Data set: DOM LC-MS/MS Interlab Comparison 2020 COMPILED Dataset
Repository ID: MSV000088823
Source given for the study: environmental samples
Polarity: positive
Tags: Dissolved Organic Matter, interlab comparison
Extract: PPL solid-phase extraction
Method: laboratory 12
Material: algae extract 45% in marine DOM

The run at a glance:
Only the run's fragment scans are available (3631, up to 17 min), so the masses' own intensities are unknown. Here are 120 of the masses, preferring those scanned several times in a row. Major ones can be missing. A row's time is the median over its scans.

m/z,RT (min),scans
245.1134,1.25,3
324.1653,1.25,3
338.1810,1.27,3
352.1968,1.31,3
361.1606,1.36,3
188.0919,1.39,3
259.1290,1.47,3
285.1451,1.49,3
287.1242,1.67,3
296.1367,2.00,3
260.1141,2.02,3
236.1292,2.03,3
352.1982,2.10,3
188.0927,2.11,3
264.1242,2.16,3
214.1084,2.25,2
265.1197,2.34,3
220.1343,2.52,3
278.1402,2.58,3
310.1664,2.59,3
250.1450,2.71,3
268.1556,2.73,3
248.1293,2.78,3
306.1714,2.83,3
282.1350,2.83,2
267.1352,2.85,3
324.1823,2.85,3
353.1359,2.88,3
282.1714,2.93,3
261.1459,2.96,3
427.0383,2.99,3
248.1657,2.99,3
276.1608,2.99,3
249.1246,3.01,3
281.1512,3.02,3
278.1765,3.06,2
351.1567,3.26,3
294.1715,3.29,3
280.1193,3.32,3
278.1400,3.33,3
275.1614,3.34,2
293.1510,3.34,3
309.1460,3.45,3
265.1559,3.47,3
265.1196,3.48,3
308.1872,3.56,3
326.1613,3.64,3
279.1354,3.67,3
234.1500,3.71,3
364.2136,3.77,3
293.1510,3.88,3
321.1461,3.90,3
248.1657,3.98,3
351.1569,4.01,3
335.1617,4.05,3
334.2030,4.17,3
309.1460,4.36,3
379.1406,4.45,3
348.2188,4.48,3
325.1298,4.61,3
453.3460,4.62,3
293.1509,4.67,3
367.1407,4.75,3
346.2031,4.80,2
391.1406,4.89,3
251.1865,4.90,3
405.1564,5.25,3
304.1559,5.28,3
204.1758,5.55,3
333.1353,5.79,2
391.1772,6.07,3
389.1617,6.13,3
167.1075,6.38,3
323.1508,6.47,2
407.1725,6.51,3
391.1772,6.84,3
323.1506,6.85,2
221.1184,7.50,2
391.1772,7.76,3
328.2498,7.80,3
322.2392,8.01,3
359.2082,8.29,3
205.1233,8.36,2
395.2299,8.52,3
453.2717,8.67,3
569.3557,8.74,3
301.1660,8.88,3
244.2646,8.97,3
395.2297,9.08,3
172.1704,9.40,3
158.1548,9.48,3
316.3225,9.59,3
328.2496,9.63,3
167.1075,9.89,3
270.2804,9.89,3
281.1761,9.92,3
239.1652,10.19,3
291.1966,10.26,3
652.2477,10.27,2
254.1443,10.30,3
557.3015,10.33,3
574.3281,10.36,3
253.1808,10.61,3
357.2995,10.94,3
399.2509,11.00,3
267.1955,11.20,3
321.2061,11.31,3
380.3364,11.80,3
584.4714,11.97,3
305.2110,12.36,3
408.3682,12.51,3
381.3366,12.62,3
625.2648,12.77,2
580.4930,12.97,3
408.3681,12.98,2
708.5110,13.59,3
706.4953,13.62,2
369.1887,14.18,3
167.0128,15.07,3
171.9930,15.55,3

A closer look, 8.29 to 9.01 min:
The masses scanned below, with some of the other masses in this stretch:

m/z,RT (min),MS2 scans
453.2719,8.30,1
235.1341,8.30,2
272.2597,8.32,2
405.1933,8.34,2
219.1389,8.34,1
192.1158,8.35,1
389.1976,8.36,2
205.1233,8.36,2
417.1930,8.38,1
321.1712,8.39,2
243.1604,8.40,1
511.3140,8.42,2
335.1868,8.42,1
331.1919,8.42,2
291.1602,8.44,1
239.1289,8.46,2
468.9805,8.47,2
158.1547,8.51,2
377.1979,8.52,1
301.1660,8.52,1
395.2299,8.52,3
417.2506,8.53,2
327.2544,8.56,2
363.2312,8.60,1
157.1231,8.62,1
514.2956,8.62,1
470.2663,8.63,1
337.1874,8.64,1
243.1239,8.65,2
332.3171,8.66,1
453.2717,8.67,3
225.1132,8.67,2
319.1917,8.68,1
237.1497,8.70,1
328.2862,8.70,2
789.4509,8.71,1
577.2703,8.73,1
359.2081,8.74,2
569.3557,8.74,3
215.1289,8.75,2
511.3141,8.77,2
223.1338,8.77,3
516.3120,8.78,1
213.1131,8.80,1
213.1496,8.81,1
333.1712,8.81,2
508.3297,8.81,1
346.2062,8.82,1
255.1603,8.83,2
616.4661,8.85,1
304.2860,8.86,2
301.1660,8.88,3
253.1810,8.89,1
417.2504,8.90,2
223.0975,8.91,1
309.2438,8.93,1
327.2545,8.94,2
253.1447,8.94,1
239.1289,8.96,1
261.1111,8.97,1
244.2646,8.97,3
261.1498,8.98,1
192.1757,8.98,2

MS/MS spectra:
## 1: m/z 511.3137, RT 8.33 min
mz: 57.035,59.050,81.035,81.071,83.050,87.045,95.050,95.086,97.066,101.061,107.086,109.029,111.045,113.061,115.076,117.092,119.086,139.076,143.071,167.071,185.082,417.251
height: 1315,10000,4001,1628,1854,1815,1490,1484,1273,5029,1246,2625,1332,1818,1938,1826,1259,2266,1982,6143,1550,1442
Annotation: Ion formula probably C24H47O11+.
Peak formulas, by exact mass: 57.035 C3H5O+ | 59.050 C3H7O+ | 81.035 C5H5O+ | 81.071 C6H9+ | 83.050 C5H7O+ | 87.045 C4H7O2+ | 95.050 C6H7O+ | 95.086 C7H11+ | 97.066 C6H9O+ | 101.061 C5H9O2+ | 107.086 C8H11+ | 109.029 C6H5O2+ | 111.045 C6H7O2+ | 113.061 C6H9O2+ | 115.076 C6H11O2+ | 117.092 C6H13O2+ | 119.086 C9H11+ | 139.076 C8H11O2+ | 143.071 C7H11O3+ | 167.071 C9H11O3+ | 185.082 C9H13O4+ | 417.251 C21H37O8+

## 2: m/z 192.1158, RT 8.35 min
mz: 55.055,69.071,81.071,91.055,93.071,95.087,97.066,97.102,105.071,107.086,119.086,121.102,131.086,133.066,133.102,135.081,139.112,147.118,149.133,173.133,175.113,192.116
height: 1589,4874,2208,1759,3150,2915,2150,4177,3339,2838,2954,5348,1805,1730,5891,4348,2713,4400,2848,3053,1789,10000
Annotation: Low-mass fragments fit 147.118 C11H15+, 131.086 C10H11+, 119.086 C9H11+, 107.086 C8H11+, 105.071 C8H9+, 97.102 C7H13+, 97.066 C6H9O+, 95.087 C7H11+, 93.071 C7H9+, 91.055 C7H7+, 81.071 C6H9+, 69.071 C5H9+. No formula scored well. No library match.

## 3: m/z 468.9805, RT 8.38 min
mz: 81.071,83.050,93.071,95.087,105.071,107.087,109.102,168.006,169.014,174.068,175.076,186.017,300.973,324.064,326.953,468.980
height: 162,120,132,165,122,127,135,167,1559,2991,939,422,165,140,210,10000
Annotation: Low-mass fragments fit 95.087 C7H11+, 81.071 C6H9+. No formula scored well. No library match.

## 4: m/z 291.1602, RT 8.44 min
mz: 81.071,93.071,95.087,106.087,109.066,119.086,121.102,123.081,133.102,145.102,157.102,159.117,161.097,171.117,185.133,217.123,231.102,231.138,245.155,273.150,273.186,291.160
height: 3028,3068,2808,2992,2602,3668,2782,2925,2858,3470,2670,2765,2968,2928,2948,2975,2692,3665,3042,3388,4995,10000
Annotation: Composition C17H23O4+; not identified further.
Peak formulas, by exact mass: 81.071 C6H9+ | 93.071 C7H9+ (loss of C10H14O4) | 95.087 C7H11+ (loss of C10H12O4) | 109.066 C7H9O+ (loss of C10H14O3) | 119.086 C9H11+ (loss of C8H12O4) | 145.102 C11H13+ (loss of C6H10O4) | 157.102 C12H13+ (loss of C5H10O4) | 159.117 C12H15+ (loss of C5H8O4) | 161.097 C11H13O+ (loss of C6H10O3) | 171.117 C13H15+ (loss of C4H8O4) | 185.133 C14H17+ (loss of C3H6O4) | 217.123 C14H17O2+ (loss of C3H6O2) | 231.138 C15H19O2+ (loss of C2H4O2) | 245.155 C16H21O2+ (loss of CH2O2) | 273.150 C17H21O3+ (loss of H2O) | 291.160 C17H23O4+ precursor

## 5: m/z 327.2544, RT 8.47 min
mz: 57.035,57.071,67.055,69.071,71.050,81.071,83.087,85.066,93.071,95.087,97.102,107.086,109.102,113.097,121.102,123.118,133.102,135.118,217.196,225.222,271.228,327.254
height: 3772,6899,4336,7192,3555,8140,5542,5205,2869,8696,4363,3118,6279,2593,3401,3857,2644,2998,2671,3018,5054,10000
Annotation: A weak lead: MG 16:1;O, C19H36O5, [M+H-H2O]+.
Peak formulas, by exact mass: 57.035 C3H5O+ | 57.071 C4H9+ | 67.055 C5H7+ | 69.071 C5H9+ | 71.050 C4H7O+ | 81.071 C6H9+ | 83.087 C6H11+ | 85.066 C5H9O+ | 93.071 C7H9+ | 95.087 C7H11+ | 97.102 C7H13+ | 107.086 C8H11+ | 109.102 C8H13+ | 113.097 C7H13O+ | 123.118 C9H15+ | 135.118 C10H15+ (loss of C9H20O4) | 217.196 C16H25+ | 225.222 C15H29O+ (loss of C4H6O3) | 271.228 C16H31O3+ (loss of C3H4O) | 327.254 C19H35O4+ precursor

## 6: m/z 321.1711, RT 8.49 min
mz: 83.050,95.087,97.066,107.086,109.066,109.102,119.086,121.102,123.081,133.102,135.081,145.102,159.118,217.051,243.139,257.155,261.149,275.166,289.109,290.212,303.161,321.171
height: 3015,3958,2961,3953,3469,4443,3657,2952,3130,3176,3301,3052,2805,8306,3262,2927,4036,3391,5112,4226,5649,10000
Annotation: C18H25O5+; most likely C18H24O5 as [M+H]+. No structure assigned.
Peak formulas, by exact mass: 83.050 C5H7O+ | 95.087 C7H11+ | 97.066 C6H9O+ | 107.086 C8H11+ | 109.066 C7H9O+ | 109.102 C8H13+ | 119.086 C9H11+ | 145.102 C11H13+ (loss of C7H12O5) | 159.118 C12H15+ (loss of C6H10O5) | 243.139 C16H19O2+ (loss of C2H6O3) | 257.155 C17H21O2+ (loss of CH2O2 + H2O) | 261.149 C16H21O3+ (loss of C2H4O2) | 275.166 C17H23O3+ (loss of CH2O2) | 303.161 C18H23O4+ (loss of H2O) | 321.171 C18H25O5+ precursor

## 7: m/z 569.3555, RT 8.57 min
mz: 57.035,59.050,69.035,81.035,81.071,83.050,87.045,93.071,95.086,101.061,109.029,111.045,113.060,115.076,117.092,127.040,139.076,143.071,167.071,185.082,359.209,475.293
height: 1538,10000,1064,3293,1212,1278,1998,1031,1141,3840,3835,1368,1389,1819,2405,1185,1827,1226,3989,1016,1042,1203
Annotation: C27H53O12+; most likely C27H52O12 as [M+H]+. No structure assigned.
Peak formulas, by exact mass: 57.035 C3H5O+ | 59.050 C3H7O+ | 69.035 C4H5O+ | 81.035 C5H5O+ | 81.071 C6H9+ | 83.050 C5H7O+ | 87.045 C4H7O2+ | 93.071 C7H9+ | 95.086 C7H11+ | 101.061 C5H9O2+ | 109.029 C6H5O2+ | 111.045 C6H7O2+ | 113.060 C6H9O2+ | 115.076 C6H11O2+ | 117.092 C6H13O2+ | 127.040 C6H7O3+ | 139.076 C8H11O2+ | 143.071 C7H11O3+ | 167.071 C9H11O3+ | 185.082 C9H13O4+ | 475.293 C24H43O9+

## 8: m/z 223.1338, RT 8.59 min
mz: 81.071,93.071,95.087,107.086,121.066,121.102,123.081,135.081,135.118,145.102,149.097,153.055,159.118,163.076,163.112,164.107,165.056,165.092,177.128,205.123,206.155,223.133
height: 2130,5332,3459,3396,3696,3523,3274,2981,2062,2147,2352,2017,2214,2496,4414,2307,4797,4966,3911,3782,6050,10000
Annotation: Losses from the precursor: H2O to 205.123, CH2O2 to 177.128, C2H4O2 to 163.112, CH2O2 + H2O to 159.118. Low-mass fragments fit 159.118 C12H15+, 145.102 C11H13+, 135.118 C10H15+, 121.066 C8H9O+, 107.086 C8H11+, 95.087 C7H11+, 93.071 C7H9+, 81.071 C6H9+. No formula scored well. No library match.

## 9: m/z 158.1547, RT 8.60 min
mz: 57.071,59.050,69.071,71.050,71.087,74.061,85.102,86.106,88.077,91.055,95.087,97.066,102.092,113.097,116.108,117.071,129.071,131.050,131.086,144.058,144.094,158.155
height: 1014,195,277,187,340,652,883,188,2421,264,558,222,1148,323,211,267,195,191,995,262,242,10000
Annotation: C9H20NO+; most likely C9H19NO as [M+H]+. No structure assigned.
Peak formulas, by exact mass: 57.071 C4H9+ (loss of C5H11NO) | 59.050 C3H7O+ (loss of C6H13N) | 69.071 C5H9+ (loss of C4H11NO) | 71.050 C4H7O+ (loss of C5H13N) | 71.087 C5H11+ (loss of C4H9NO) | 74.061 C3H8NO+ (loss of C6H12) | 85.102 C6H13+ (loss of C3H7NO) | 88.077 C4H10NO+ (loss of C5H10) | 95.087 C7H11+ | 102.092 C5H12NO+ (loss of C4H8) | 113.097 C7H13O+ (loss of C2H7N) | 116.108 C6H14NO+ (loss of C3H6) | 158.155 C9H20NO+ precursor
Chance of each structure for C9H19NO [M+H]+: Nonanamide, CCCCCCCCC(N)=O: 37% | 6-methyloctanamide, CCC(C)CCCCC(N)=O: 7% | 5,6-dimethylheptanamide, CC(C)C(C)CCCC(N)=O: 4% | not listed: 52%

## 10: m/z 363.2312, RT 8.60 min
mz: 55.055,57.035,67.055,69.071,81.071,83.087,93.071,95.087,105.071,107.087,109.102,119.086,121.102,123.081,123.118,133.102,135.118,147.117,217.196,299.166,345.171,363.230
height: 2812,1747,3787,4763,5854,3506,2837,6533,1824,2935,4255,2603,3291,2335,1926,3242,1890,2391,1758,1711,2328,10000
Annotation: Formula candidates: C18H36O5P+, score 0.52. The first would be C18H35O5P as [M+H]+. Under C18H36O5P+: peaks explained: 217.196 C16H25+, 147.117 C11H15+, 135.118 C10H15+, 123.118 C9H15+, 119.086 C9H11+, 109.102 C8H13+, 107.087 C8H11+, 105.071 C8H9+, 95.087 C7H11+, 93.071 C7H9+, 83.087 C6H11+, 81.071 C6H9+, 69.071 C5H9+, 67.055 C5H7+, 57.035 C3H5O+, 55.055 C4H7+. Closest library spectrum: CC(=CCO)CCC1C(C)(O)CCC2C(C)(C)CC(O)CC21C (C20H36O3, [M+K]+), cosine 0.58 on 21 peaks; too weak to name it.

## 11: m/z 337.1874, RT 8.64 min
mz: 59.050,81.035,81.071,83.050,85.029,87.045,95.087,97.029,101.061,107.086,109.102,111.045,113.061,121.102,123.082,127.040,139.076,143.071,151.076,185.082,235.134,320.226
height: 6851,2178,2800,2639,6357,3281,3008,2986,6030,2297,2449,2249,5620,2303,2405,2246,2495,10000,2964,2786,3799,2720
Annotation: C15H29O8+; most likely C15H28O8 as [M+H]+. No structure assigned.
Peak formulas, by exact mass: 59.050 C3H7O+ | 81.035 C5H5O+ | 81.071 C6H9+ | 83.050 C5H7O+ | 85.029 C4H5O2+ | 87.045 C4H7O2+ | 95.087 C7H11+ | 97.029 C5H5O2+ | 101.061 C5H9O2+ | 107.086 C8H11+ | 109.102 C8H13+ | 111.045 C6H7O2+ | 113.061 C6H9O2+ | 127.040 C6H7O3+ | 139.076 C8H11O2+ | 143.071 C7H11O3+ (loss of C8H18O5) | 151.076 C9H11O2+ | 185.082 C9H13O4+ | 235.134 C14H19O3+

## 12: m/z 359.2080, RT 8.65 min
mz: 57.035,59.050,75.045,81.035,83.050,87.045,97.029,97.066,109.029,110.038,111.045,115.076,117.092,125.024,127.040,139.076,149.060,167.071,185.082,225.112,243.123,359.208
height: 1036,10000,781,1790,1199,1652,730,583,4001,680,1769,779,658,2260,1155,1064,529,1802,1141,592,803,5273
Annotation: C18H31O7+; most likely C18H30O7 as [M+H]+. No structure assigned.
Peak formulas, by exact mass: 57.035 C3H5O+ | 59.050 C3H7O+ | 75.045 C3H7O2+ | 81.035 C5H5O+ | 83.050 C5H7O+ | 87.045 C4H7O2+ | 97.029 C5H5O2+ | 97.066 C6H9O+ | 109.029 C6H5O2+ | 111.045 C6H7O2+ | 115.076 C6H11O2+ | 117.092 C6H13O2+ | 125.024 C6H5O3+ | 127.040 C6H7O3+ | 139.076 C8H11O2+ | 149.060 C9H9O2+ | 167.071 C9H11O3+ (loss of C9H20O4) | 185.082 C9H13O4+ (loss of C9H18O3) | 225.112 C12H17O4+ (loss of C6H14O3) | 243.123 C12H19O5+ (loss of C6H12O2) | 359.208 C18H31O7+ precursor

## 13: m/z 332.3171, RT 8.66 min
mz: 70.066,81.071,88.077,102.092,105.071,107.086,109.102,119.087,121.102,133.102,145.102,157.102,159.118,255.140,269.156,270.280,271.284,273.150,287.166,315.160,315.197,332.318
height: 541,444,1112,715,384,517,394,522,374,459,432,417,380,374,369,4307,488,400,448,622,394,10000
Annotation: Ion formula probably C19H42NO3+.
Peak formulas, by exact mass: 70.066 C4H8N+ | 81.071 C6H9+ | 88.077 C4H10NO+ | 102.092 C5H12NO+ | 105.071 C8H9+ | 107.086 C8H11+ | 109.102 C8H13+ | 119.087 C9H11+ | 270.280 C17H36NO+ (loss of C2H6O2) | 332.318 C19H42NO3+ precursor

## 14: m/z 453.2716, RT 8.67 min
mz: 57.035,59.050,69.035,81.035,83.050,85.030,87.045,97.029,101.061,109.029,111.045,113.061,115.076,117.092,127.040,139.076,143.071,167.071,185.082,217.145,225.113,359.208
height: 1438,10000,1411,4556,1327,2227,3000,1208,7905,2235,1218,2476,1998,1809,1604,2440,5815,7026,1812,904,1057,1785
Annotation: C21H41O10+; most likely C21H40O10 as [M+H]+. No structure assigned.
Peak formulas, by exact mass: 57.035 C3H5O+ | 59.050 C3H7O+ | 69.035 C4H5O+ | 81.035 C5H5O+ | 83.050 C5H7O+ | 85.030 C4H5O2+ | 87.045 C4H7O2+ | 97.029 C5H5O2+ | 101.061 C5H9O2+ | 109.029 C6H5O2+ | 111.045 C6H7O2+ | 113.061 C6H9O2+ | 115.076 C6H11O2+ | 117.092 C6H13O2+ | 127.040 C6H7O3+ | 139.076 C8H11O2+ | 143.071 C7H11O3+ | 167.071 C9H11O3+ | 185.082 C9H13O4+ | 217.145 C11H21O4+ | 225.113 C12H17O4+ | 359.208 C18H31O7+

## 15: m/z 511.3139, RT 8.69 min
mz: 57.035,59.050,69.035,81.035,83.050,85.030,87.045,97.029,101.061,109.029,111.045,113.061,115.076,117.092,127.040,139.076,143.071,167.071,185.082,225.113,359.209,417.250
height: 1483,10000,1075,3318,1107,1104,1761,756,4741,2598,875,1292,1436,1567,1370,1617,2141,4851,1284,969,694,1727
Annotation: Ion formula probably C24H47O11+.
Peak formulas, by exact mass: 57.035 C3H5O+ | 59.050 C3H7O+ | 69.035 C4H5O+ | 81.035 C5H5O+ | 83.050 C5H7O+ | 85.030 C4H5O2+ | 87.045 C4H7O2+ | 97.029 C5H5O2+ | 101.061 C5H9O2+ | 109.029 C6H5O2+ | 111.045 C6H7O2+ | 113.061 C6H9O2+ | 115.076 C6H11O2+ | 117.092 C6H13O2+ | 127.040 C6H7O3+ | 139.076 C8H11O2+ | 143.071 C7H11O3+ | 167.071 C9H11O3+ | 185.082 C9H13O4+ | 225.113 C12H17O4+ | 417.250 C21H37O8+

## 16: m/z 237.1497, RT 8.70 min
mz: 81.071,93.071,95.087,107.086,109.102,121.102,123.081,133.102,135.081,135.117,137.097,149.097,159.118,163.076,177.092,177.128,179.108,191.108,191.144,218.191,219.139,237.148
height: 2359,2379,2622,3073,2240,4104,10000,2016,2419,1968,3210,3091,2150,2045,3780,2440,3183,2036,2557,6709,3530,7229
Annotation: Losses from the precursor: H2O to 219.139, CH2O2 to 191.144, C2H6O to 191.108, C2H4O2 to 177.128. Low-mass fragments fit 159.118 C12H15+, 149.097 C10H13O+, 137.097 C9H13O+, 135.117 C10H15+, 109.102 C8H13+, 107.086 C8H11+, 95.087 C7H11+, 93.071 C7H9+, 81.071 C6H9+. No formula scored well. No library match.

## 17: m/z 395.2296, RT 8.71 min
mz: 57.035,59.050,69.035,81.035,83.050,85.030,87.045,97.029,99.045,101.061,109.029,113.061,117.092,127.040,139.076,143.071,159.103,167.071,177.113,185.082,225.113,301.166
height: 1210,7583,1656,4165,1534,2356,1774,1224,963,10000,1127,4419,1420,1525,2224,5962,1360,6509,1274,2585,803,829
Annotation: Ion formula probably C18H35O9+.
Peak formulas, by exact mass: 57.035 C3H5O+ | 59.050 C3H7O+ | 69.035 C4H5O+ | 81.035 C5H5O+ | 83.050 C5H7O+ | 85.030 C4H5O2+ | 87.045 C4H7O2+ | 97.029 C5H5O2+ | 99.045 C5H7O2+ | 101.061 C5H9O2+ | 109.029 C6H5O2+ | 113.061 C6H9O2+ | 117.092 C6H13O2+ | 127.040 C6H7O3+ | 139.076 C8H11O2+ | 143.071 C7H11O3+ | 159.103 C8H15O3+ | 167.071 C9H11O3+ | 177.113 C8H17O4+ | 185.082 C9H13O4+ | 301.166 C15H25O6+

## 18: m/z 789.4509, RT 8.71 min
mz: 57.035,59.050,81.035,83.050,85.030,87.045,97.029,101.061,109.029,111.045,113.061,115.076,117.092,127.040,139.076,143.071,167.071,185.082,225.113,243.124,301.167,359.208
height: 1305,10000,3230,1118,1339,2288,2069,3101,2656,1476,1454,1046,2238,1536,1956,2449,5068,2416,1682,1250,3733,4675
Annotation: Low-mass fragments fit 143.071 C7H11O3+, 127.040 C6H7O3+, 117.092 C6H13O2+, 115.076 C6H11O2+, 113.061 C6H9O2+, 111.045 C6H7O2+, 109.029 C6H5O2+, 101.061 C5H9O2+, 97.029 C5H5O2+, 87.045 C4H7O2+, 85.030 C4H5O2+, 83.050 C5H7O+, 81.035 C5H5O+. No formula scored well. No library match.

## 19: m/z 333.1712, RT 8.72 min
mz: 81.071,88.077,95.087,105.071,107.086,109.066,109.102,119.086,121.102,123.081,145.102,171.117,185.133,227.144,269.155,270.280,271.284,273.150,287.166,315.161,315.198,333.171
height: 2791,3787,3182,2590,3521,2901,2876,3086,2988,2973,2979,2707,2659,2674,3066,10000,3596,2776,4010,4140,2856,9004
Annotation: Losses from the precursor: H2O to 315.161, CH2O2 to 287.166, C2H4O2 to 273.150, CH2O2 + H2O to 269.155. Low-mass fragments fit 171.117 C13H15+, 145.102 C11H13+, 119.086 C9H11+, 109.102 C8H13+, 109.066 C7H9O+, 107.086 C8H11+, 105.071 C8H9+, 95.087 C7H11+, 88.077 C4H10NO+, 81.071 C6H9+. No formula scored well. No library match.

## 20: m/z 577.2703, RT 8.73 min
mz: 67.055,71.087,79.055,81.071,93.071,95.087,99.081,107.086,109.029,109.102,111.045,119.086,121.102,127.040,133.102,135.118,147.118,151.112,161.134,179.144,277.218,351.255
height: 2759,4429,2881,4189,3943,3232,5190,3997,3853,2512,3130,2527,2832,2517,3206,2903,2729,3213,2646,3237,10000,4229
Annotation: Low-mass fragments fit 161.134 C12H17+, 147.118 C11H15+, 135.118 C10H15+, 127.040 C6H7O3+, 119.086 C9H11+, 111.045 C6H7O2+, 109.102 C8H13+, 109.029 C6H5O2+, 107.086 C8H11+, 99.081 C6H11O+, 95.087 C7H11+, 93.071 C7H9+, 81.071 C6H9+, 79.055 C6H7+, 71.087 C5H11+. No formula scored well. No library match.

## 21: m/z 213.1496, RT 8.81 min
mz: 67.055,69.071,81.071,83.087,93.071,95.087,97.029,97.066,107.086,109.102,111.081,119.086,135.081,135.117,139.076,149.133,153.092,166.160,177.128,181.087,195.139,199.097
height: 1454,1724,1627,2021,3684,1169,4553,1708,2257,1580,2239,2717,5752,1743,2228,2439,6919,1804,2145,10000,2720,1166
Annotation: C12H21O3+; most likely C12H20O3 as [M+H]+. No structure assigned.
Peak formulas, by exact mass: 67.055 C5H7+ (loss of C7H14O3) | 69.071 C5H9+ (loss of C7H12O3) | 81.071 C6H9+ (loss of C6H12O3) | 83.087 C6H11+ (loss of C6H10O3) | 93.071 C7H9+ (loss of C5H12O3) | 95.087 C7H11+ (loss of C5H10O3) | 97.029 C5H5O2+ (loss of C7H16O) | 97.066 C6H9O+ (loss of C6H12O2) | 107.086 C8H11+ (loss of C4H10O3) | 109.102 C8H13+ (loss of C4H8O3) | 111.081 C7H11O+ (loss of C5H10O2) | 119.086 C9H11+ | 135.117 C10H15+ (loss of C2H6O3) | 139.076 C8H11O2+ (loss of C4H10O) | 149.133 C11H17+ (loss of CH2O2 + H2O) | 153.092 C9H13O2+ (loss of C3H8O) | 177.128 C12H17O+ (loss of 2 H2O) | 195.139 C12H19O2+ (loss of H2O)

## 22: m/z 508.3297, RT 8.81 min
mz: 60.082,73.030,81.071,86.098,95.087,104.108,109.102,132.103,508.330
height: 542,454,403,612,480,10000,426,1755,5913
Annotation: Tentatively CCC=CCC=CCC=CCC=CCC=CCC(=O)OCC(O)COC(OCC[N+](C)(C)C)C(=O)[O-] or a related isomer (C28H45NO7, [M+H]+).
Peak formulas, by exact mass: 60.082 C3H10N+ | 73.030 C3H5O2+ | 81.071 C6H9+ | 86.098 C5H12N+ | 95.087 C7H11+ | 104.108 C5H14NO+ | 109.102 C8H13+ | 132.103 C6H14NO2+ | 508.330 C28H46NO7+ precursor
Chance of each structure for C28H45NO7 [M+H]+: CCC=CCC=CCC=CCC=CCC=CCC(=O)OCC(O)COC(OCC[N+](C)(C)C)C(=O)[O-]: 38% | not listed: 62%

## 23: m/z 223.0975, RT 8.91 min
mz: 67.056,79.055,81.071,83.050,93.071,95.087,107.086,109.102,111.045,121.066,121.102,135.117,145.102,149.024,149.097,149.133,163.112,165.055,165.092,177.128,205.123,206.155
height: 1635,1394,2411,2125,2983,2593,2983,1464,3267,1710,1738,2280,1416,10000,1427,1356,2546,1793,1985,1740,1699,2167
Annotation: C12H15O4+; most likely C12H14O4 as [M+H]+. No structure assigned.
Peak formulas, by exact mass: 79.055 C6H7+ (loss of C6H8O4) | 81.071 C6H9+ (loss of C6H6O4) | 83.050 C5H7O+ (loss of C7H8O3) | 93.071 C7H9+ (loss of C5H6O4) | 95.087 C7H11+ (loss of C5H4O4) | 107.086 C8H11+ (loss of C4H4O4) | 109.102 C8H13+ (loss of C4H2O4) | 111.045 C6H7O2+ (loss of C6H8O2) | 121.066 C8H9O+ (loss of C4H6O3) | 135.117 C10H15+ (loss of C2O4) | 145.102 C11H13+ (loss of CH2O4) | 149.024 C8H5O3+ (loss of C4H10O) | 149.097 C10H13O+ (loss of C2H2O3) | 165.055 C9H9O3+ (loss of C3H6O) | 165.092 C10H13O2+ (loss of C2H2O2)
Chance of each structure for C12H14O4 [M+H]+: Monobutyl phthalate, CCCCOC(=O)c1ccccc1C(=O)O: 16% | Diethyl phthalate, CCOC(=O)c1ccccc1C(=O)OCC: 4% | tert-butyl 1,3-benzodioxole-5-carboxylate, CC(C)(C)OC(=O)c1ccc2c(c1)OCO2: 3% | not listed: 77%

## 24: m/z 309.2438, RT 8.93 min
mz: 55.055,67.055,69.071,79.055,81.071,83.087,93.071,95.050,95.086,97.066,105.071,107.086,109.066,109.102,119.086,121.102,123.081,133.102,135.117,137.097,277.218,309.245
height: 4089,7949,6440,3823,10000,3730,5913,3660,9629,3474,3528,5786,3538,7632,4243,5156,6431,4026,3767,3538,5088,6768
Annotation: C19H33O3+; most likely C19H32O3 as [M+H]+. No structure assigned.
Peak formulas, by exact mass: 55.055 C4H7+ | 67.055 C5H7+ | 69.071 C5H9+ | 79.055 C6H7+ | 81.071 C6H9+ | 83.087 C6H11+ | 93.071 C7H9+ | 95.050 C6H7O+ | 95.086 C7H11+ | 97.066 C6H9O+ | 105.071 C8H9+ | 107.086 C8H11+ | 109.066 C7H9O+ | 109.102 C8H13+ | 119.086 C9H11+ (loss of C10H22O3) | 135.117 C10H15+ (loss of C9H18O3) | 137.097 C9H13O+ (loss of C10H20O2) | 277.218 C18H29O2+ (loss of CH4O) | 309.245 C19H33O3+ precursor
Chance of each structure for C19H32O3 [M+H]+: 9-methoxyoctadeca-10,12,15-trienoic acid, CCC=CCC=CC=CC(CCCCCCCC(=O)O)OC: 6% | methyl 9-methoxyheptadeca-10,12,15-trienoate, CC=CCC=CC=CC(CCCCCCCC(=O)OC)OC: 4% | not listed: 90%

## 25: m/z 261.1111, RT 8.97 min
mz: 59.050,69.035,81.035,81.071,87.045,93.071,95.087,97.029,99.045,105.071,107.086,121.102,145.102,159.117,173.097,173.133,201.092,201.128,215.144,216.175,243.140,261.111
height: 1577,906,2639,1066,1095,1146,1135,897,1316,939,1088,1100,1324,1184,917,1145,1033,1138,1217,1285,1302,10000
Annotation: Ion formula probably C13H18NaO4+.
Peak formulas, by exact mass: 59.050 C3H7O+ | 69.035 C4H5O+ (loss of C9H13NaO3) | 81.035 C5H5O+ (loss of C8H13NaO3) | 81.071 C6H9+ (loss of C7H9NaO4) | 87.045 C4H7O2+ (loss of C9H11NaO2) | 93.071 C7H9+ (loss of C6H9NaO4) | 95.087 C7H11+ (loss of C6H7NaO4) | 97.029 C5H5O2+ (loss of C8H13NaO2) | 99.045 C5H7O2+ (loss of C8H11NaO2) | 105.071 C8H9+ (loss of C5H9NaO4) | 107.086 C8H11+ (loss of C5H7NaO4) | 145.102 C11H13+ (loss of C2H5NaO4) | 159.117 C12H15+ (loss of CH3NaO4) | 173.097 C12H13O+ | 201.092 C13H13O2+ | 261.111 C13H18NaO4+ precursor

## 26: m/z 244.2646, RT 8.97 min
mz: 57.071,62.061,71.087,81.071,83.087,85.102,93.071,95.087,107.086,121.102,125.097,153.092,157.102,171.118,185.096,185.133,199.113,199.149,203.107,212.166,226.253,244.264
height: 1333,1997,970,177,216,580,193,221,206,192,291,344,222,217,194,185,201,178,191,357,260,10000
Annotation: C15H34NO+; most likely C15H33NO as [M+H]+. No structure assigned.
Peak formulas, by exact mass: 57.071 C4H9+ (loss of C11H25NO) | 62.061 C2H8NO+ (loss of C13H26) | 71.087 C5H11+ (loss of C10H23NO) | 81.071 C6H9+ | 83.087 C6H11+ | 85.102 C6H13+ (loss of C9H21NO) | 95.087 C7H11+ | 226.253 C15H32N+ (loss of H2O) | 244.264 C15H34NO+ precursor

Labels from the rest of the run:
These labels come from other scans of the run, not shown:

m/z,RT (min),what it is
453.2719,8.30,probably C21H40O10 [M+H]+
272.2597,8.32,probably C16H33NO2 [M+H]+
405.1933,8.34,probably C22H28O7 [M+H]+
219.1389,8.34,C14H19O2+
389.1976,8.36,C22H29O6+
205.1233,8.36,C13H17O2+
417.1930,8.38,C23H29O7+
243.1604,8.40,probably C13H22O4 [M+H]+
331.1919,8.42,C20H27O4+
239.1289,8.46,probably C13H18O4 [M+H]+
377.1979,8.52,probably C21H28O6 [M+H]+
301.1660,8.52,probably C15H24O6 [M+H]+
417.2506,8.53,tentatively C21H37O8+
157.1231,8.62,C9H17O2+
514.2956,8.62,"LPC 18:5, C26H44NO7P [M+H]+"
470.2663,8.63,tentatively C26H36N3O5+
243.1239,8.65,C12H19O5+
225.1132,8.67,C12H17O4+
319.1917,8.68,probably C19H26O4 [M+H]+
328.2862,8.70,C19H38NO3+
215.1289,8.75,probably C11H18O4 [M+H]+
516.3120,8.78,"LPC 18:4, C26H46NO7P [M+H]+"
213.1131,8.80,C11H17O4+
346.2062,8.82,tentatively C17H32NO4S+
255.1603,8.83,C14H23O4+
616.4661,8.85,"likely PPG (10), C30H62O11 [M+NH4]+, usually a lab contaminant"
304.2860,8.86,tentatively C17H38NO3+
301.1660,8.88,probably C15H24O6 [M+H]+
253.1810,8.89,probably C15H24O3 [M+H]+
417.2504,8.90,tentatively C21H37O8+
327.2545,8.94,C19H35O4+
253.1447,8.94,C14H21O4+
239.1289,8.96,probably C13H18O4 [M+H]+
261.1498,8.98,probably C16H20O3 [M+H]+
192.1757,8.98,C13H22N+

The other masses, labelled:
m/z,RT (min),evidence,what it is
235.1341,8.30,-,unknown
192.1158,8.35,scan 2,unknown
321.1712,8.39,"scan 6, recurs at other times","probably C18H24O5 [M+H]+ (perhaps background, or a peak's tail)"
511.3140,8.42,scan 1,tentatively C24H47O11+
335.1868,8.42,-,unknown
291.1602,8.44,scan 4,C17H23O4+
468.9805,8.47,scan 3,unknown
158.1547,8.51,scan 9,probably C9H19NO [M+H]+
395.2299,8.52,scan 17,tentatively C18H35O9+
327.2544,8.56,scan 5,"tentatively MG 16:1;O, C19H36O5 [M+H-H2O]+"
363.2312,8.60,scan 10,unknown
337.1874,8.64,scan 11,probably C15H28O8 [M+H]+
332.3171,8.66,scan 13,tentatively C19H42NO3+
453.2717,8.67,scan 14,probably C21H40O10 [M+H]+
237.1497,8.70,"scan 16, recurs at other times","unknown (perhaps background, or a peak's tail)"
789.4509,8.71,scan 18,unknown
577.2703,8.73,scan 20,unknown
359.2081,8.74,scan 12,probably C18H30O7 [M+H]+
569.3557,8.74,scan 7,probably C27H52O12 [M+H]+
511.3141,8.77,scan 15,tentatively C24H47O11+
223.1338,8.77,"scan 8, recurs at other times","unknown (perhaps background, or a peak's tail)"
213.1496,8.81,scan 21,probably C12H20O3 [M+H]+
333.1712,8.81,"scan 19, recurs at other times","unknown (perhaps background, or a peak's tail)"
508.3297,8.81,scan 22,"tentatively CCC=CCC=CCC=CCC=CCC=CCC(=O)OCC(O)COC(OCC[N+](C)(C)C)C(=O)[O-] or an isomer, C28H45NO7 [M+H]+"
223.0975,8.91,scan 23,probably C12H14O4 [M+H]+
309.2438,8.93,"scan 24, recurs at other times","probably C19H32O3 [M+H]+ (perhaps background, or a peak's tail)"
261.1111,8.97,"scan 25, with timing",probably [M+Na]+ of the molecule that gives 239.1289 (C13H18O4)
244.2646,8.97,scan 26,probably C15H33NO [M+H]+

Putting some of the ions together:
- At 8.96 min, 2 masses probably come from one molecule, C13H18O4: 239.1289 [M+H]+ and 261.1111 [M+Na]+.